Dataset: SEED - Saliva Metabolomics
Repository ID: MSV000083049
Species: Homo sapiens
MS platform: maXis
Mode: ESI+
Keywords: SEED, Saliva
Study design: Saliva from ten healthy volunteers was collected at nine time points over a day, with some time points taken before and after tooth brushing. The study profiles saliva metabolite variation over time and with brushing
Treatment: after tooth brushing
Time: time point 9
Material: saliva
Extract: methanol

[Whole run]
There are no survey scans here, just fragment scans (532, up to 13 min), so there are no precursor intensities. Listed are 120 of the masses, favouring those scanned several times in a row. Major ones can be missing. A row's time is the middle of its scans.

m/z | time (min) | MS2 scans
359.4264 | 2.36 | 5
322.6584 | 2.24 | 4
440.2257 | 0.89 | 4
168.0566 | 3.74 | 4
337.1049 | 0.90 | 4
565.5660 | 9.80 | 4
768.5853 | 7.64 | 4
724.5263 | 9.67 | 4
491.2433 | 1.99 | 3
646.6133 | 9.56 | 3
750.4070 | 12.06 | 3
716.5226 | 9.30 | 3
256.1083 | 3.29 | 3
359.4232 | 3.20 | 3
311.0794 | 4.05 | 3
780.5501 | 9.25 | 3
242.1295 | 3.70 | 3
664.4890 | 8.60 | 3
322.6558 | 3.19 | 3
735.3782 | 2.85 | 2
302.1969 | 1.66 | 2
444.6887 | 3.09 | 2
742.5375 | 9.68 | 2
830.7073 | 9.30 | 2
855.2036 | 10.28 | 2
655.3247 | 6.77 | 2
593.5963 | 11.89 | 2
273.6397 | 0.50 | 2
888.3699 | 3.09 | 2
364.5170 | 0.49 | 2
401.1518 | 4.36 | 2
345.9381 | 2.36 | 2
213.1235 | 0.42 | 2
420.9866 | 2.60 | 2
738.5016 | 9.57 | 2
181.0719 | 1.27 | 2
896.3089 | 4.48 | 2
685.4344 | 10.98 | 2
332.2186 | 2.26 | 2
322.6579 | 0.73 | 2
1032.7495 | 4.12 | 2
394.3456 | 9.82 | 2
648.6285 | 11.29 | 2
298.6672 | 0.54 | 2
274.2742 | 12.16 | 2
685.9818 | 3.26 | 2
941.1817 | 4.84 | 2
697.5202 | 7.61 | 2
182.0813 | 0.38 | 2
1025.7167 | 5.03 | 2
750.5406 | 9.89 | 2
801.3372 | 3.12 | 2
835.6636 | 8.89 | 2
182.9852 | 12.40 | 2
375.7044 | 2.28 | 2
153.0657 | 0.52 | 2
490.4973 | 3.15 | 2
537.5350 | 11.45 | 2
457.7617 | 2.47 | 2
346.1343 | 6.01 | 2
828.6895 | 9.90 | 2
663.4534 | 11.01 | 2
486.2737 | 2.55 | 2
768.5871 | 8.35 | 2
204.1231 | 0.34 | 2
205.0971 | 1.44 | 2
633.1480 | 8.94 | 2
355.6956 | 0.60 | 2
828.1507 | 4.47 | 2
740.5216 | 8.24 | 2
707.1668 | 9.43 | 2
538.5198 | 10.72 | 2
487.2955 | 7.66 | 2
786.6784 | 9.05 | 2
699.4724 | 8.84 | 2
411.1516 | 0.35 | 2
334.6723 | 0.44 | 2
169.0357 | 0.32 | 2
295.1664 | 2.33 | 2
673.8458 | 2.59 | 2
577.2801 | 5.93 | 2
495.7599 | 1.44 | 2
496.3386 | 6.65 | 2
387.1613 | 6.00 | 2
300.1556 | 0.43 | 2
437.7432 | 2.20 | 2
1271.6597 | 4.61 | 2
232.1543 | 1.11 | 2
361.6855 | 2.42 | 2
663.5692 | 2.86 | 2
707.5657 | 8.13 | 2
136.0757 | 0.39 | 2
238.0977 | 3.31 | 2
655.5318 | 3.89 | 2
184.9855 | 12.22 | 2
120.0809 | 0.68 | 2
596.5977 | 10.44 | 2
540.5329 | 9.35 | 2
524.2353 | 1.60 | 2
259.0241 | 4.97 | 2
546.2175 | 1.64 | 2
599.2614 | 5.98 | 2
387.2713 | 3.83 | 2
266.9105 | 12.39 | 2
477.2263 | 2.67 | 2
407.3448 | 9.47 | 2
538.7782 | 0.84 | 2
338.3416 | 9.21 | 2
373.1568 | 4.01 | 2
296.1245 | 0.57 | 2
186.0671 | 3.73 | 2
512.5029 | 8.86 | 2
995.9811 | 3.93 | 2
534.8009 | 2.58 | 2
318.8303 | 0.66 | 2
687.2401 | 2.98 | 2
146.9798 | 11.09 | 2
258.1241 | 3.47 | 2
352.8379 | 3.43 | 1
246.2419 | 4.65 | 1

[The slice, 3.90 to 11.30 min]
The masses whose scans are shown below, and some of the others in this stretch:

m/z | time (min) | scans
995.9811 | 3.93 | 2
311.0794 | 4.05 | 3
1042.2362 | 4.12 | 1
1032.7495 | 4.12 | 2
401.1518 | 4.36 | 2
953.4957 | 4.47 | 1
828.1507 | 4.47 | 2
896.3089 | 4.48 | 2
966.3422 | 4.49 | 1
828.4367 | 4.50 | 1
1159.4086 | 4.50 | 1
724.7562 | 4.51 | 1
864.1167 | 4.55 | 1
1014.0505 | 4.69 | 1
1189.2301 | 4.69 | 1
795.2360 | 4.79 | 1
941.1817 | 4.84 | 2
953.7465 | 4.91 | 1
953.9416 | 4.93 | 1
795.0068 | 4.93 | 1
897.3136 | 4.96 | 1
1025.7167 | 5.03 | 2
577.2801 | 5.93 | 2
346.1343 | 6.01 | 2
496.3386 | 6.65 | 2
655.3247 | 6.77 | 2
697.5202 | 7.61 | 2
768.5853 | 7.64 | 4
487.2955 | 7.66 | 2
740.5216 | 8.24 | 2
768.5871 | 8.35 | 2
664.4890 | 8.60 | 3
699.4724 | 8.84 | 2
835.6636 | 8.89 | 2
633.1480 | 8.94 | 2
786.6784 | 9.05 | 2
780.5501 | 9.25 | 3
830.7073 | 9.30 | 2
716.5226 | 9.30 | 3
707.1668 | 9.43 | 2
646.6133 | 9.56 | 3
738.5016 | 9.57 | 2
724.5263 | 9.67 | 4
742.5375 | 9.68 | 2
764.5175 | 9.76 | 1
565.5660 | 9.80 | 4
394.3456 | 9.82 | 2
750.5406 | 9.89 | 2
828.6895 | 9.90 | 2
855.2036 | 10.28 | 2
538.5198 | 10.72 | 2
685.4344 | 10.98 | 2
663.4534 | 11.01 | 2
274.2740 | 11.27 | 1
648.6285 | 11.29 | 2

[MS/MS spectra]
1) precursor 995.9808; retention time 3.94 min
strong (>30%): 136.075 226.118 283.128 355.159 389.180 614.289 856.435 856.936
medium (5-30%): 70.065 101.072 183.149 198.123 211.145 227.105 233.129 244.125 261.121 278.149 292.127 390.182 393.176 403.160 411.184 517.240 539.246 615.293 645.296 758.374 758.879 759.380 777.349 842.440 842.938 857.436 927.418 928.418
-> By mass alone: 101.072 C4H9N2O+, 70.065 C4H8N+. Possible markers: 70.065 (proline immonium).

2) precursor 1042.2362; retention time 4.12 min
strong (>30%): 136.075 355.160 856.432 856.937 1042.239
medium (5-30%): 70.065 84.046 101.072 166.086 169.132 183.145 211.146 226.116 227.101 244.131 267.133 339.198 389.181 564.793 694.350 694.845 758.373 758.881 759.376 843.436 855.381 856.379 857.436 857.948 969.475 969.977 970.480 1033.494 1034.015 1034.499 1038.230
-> By mass alone: 101.072 C4H9N2O+, 84.046 C4H6NO+, 70.065 C4H8N+. Possible markers: 84.046 (glutamate or glutamine fragment), 70.065 (proline immonium).

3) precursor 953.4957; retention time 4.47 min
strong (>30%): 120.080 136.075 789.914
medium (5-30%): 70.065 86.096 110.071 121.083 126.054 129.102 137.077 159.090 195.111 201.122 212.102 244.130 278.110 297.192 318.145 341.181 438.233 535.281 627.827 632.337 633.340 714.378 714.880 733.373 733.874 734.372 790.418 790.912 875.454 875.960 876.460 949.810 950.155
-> Likely Angiotensin iii, CCC(C)C(NC(=O)C(Cc1ccc(O)cc1)NC(=O)C(NC(=O)C(N)CCCN=C(N)N)C(C)C)C(=O)NC(Cc1cnc[nH]1)C(=O)N1CCCC1C(=O)NC(Cc1ccccc1)C(=O)O or a close isomer (C46H66N12O9, [M+Na]+).
Peak formulas, by exact mass:
136.075: C8H10NO+
129.102: C6H13N2O+
120.080: C8H10N+
110.071: C5H8N3+
86.096: C5H12N+
70.065: C4H8N+

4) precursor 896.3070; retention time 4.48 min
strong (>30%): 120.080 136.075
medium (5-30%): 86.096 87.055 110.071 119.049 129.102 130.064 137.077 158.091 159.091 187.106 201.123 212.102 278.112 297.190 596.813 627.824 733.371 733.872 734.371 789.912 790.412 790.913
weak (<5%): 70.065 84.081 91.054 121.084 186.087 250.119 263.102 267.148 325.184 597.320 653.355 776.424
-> By mass alone: 87.055 C3H7N2O+, 86.096 C5H12N+.

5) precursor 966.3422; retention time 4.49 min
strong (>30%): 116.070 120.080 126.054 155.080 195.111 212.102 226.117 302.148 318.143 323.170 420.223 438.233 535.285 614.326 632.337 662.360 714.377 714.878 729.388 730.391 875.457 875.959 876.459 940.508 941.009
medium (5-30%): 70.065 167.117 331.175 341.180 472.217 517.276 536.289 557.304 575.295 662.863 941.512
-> By mass alone: 116.070 C5H10NO2+, 70.065 C4H8N+. Possible markers: 70.065 (proline immonium).

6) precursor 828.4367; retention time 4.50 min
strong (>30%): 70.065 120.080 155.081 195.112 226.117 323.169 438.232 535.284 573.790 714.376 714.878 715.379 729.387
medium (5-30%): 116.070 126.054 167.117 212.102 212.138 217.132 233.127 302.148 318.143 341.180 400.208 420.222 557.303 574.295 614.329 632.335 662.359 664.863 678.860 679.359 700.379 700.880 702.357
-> By mass alone: 116.070 C5H10NO2+, 70.065 C4H8N+. Possible markers: 70.065 (proline immonium).

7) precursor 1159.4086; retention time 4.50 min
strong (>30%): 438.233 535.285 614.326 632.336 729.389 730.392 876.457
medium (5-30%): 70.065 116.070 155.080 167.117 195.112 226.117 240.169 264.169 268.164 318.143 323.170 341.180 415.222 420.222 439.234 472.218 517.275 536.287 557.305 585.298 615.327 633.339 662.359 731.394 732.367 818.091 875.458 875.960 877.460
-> By mass alone: 116.070 C5H10NO2+, 70.065 C4H8N+.

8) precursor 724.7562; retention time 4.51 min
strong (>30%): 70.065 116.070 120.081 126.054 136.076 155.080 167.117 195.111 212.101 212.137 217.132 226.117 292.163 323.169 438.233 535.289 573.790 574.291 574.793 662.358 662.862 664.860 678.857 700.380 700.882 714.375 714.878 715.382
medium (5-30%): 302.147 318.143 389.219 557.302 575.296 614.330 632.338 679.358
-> By mass alone: 116.070 C5H10NO2+, 70.065 C4H8N+. Possible markers: 70.065 (proline immonium).

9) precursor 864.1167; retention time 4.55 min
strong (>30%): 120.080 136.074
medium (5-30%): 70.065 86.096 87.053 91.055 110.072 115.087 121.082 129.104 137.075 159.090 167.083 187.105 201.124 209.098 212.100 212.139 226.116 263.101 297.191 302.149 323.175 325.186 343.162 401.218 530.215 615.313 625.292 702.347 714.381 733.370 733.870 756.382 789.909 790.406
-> By mass alone: 129.104 C6H13N2O+, 115.087 C5H11N2O+, 86.096 C5H12N+, 70.065 C4H8N+.

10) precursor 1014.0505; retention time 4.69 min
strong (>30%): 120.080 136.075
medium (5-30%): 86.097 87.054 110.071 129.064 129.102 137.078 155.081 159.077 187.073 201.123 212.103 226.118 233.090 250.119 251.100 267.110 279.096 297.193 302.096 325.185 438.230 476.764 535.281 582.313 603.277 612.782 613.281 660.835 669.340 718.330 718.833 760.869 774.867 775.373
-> By mass alone: 87.054 C3H7N2O+, 86.097 C5H12N+. Possible markers: 86.097 (leucine or isoleucine immonium).

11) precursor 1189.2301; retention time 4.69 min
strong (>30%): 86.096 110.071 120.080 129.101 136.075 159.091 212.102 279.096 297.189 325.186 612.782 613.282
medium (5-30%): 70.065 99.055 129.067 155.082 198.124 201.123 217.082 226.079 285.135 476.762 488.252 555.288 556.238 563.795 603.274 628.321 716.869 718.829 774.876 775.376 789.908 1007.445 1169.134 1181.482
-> By mass alone: 86.096 C5H12N+, 70.065 C4H8N+. Possible markers: 86.096 (leucine or isoleucine immonium), 70.065 (proline immonium).

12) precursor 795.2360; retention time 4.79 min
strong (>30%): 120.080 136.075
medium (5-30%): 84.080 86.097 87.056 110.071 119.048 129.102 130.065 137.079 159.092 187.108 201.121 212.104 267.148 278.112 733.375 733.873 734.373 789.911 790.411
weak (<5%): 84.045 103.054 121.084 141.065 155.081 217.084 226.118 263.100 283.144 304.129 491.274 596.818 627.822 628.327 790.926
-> By mass alone: 87.056 C3H7N2O+, 86.097 C5H12N+, 84.080 C5H10N+.

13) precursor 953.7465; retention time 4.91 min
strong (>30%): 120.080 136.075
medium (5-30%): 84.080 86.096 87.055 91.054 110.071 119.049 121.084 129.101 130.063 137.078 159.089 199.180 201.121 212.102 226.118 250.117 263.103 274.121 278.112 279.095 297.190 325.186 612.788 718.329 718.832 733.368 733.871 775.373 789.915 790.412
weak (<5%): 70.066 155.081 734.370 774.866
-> By mass alone: 87.055 C3H7N2O+, 86.096 C5H12N+, 84.080 C5H10N+. Possible markers: 86.096 (leucine or isoleucine immonium).

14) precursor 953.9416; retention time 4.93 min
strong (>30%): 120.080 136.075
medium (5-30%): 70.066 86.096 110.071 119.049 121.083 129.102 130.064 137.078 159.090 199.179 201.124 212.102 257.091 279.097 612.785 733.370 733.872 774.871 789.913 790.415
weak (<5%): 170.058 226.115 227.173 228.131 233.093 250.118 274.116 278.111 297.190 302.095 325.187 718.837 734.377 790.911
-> By mass alone: 86.096 C5H12N+, 70.066 C4H8N+. Possible markers: 86.096 (leucine or isoleucine immonium).

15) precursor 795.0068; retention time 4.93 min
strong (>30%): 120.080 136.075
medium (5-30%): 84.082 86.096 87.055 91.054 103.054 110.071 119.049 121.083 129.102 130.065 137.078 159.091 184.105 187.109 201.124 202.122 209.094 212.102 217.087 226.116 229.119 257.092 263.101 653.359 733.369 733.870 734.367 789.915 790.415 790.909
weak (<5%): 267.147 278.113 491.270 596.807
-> By mass alone: 87.055 C3H7N2O+, 86.096 C5H12N+, 84.082 C5H10N+.

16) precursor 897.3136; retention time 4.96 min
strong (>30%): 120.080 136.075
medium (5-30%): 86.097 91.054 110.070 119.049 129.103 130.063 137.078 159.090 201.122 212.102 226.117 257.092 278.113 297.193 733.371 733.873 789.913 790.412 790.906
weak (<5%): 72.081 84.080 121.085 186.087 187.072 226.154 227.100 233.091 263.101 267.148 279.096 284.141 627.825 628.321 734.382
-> Tentative composition C42H50KN8O12+.
Peak formulas, by exact mass:
159.090: C10H11N2+
136.075: C8H10NO+
130.063: C9H8N+
129.103: C6H13N2O+
120.080: C8H10N+
119.049: C8H7O+
110.070: C5H8N3+
91.054: C7H7+
86.097: C5H12N+
72.081: C4H10N+

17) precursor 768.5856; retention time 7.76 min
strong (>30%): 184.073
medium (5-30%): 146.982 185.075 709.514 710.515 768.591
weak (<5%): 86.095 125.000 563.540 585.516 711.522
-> Tentative composition C44H83NO7P+. This ion alone may not settle the call.
Peak formulas, by exact mass:
768.591: C44H83NO7P+ precursor
709.514: C41H74O7P+ (C3H9N lost)
563.540: C37H71O3+
184.073: C5H15NO4P+
146.982: C4H4O4P+

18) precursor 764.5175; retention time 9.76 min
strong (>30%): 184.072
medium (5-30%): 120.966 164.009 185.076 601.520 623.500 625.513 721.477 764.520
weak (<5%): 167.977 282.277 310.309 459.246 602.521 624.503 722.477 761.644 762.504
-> Tentative composition C41H76NNaO8P+. Class: Glycerophospholipids.
Peak formulas, by exact mass:
764.520: C41H76NNaO8P+ precursor
722.477: C38H70NNaO8P+ (C3H6 lost)
721.477: C39H71NaO8P+ (C2H5N lost)

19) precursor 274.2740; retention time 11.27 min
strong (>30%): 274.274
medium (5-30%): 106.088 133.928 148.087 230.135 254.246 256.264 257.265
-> C16H36NO2+; most likely C16H35NO2 as [M+H]+. No structure assigned.

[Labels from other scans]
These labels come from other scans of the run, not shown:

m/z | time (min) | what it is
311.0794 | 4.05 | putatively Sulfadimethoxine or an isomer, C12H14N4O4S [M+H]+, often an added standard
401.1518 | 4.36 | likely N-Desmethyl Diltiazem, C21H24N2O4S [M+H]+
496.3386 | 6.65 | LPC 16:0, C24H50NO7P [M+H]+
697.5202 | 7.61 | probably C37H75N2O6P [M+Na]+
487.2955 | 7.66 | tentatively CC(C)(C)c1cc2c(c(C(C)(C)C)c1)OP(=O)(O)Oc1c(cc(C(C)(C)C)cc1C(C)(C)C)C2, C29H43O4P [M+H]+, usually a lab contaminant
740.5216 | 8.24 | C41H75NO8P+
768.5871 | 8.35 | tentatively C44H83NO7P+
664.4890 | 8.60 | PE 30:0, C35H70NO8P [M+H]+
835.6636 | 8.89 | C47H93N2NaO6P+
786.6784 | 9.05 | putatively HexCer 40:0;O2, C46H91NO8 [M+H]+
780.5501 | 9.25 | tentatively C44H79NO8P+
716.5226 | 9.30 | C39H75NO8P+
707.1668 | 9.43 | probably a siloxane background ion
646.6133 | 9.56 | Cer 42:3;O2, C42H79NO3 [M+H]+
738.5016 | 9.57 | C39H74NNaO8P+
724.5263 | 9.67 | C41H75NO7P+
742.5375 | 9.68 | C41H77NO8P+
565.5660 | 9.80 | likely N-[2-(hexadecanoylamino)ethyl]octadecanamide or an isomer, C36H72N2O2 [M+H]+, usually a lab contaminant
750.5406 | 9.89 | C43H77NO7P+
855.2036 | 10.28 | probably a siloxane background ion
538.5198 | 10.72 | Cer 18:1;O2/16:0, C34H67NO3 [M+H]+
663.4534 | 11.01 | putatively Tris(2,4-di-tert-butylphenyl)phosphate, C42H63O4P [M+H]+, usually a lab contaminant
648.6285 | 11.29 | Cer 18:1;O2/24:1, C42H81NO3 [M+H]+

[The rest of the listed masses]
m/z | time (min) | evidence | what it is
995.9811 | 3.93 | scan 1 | not assigned
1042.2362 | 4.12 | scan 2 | not assigned
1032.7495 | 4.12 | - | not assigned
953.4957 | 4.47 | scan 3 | likely Angiotensin iii or an isomer, C46H66N12O9 [M+Na]+
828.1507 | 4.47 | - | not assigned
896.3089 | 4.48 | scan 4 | not assigned
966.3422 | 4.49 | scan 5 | not assigned
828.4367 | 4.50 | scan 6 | not assigned
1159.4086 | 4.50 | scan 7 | not assigned
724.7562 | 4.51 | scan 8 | not assigned
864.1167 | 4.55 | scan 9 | not assigned
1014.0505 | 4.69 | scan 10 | not assigned
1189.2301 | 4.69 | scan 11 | not assigned
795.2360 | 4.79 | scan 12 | not assigned
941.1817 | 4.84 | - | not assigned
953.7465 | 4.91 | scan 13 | not assigned
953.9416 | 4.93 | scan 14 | not assigned
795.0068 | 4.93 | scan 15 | not assigned
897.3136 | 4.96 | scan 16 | tentatively C42H50KN8O12+
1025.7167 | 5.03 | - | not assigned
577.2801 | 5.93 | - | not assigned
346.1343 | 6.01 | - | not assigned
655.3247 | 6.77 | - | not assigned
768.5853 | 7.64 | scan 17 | tentatively C44H83NO7P+
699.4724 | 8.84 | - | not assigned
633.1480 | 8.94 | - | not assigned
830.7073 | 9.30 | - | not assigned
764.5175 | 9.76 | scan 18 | tentatively C41H76NNaO8P+
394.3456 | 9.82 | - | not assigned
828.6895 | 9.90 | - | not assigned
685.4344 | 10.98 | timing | probably [M+Na]+ of the molecule that gives 663.4534 (putatively Tris(2,4-di-tert-butylphenyl)phosphate), usually a lab contaminant
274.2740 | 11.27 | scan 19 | probably C16H35NO2 [M+H]+

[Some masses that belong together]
- At 11.01 min, 2 masses probably come from one molecule, putatively Tris(2,4-di-tert-butylphenyl)phosphate (C42H63O4P), usually a lab contaminant: 663.4534 [M+H]+ and 685.4344 [M+Na]+.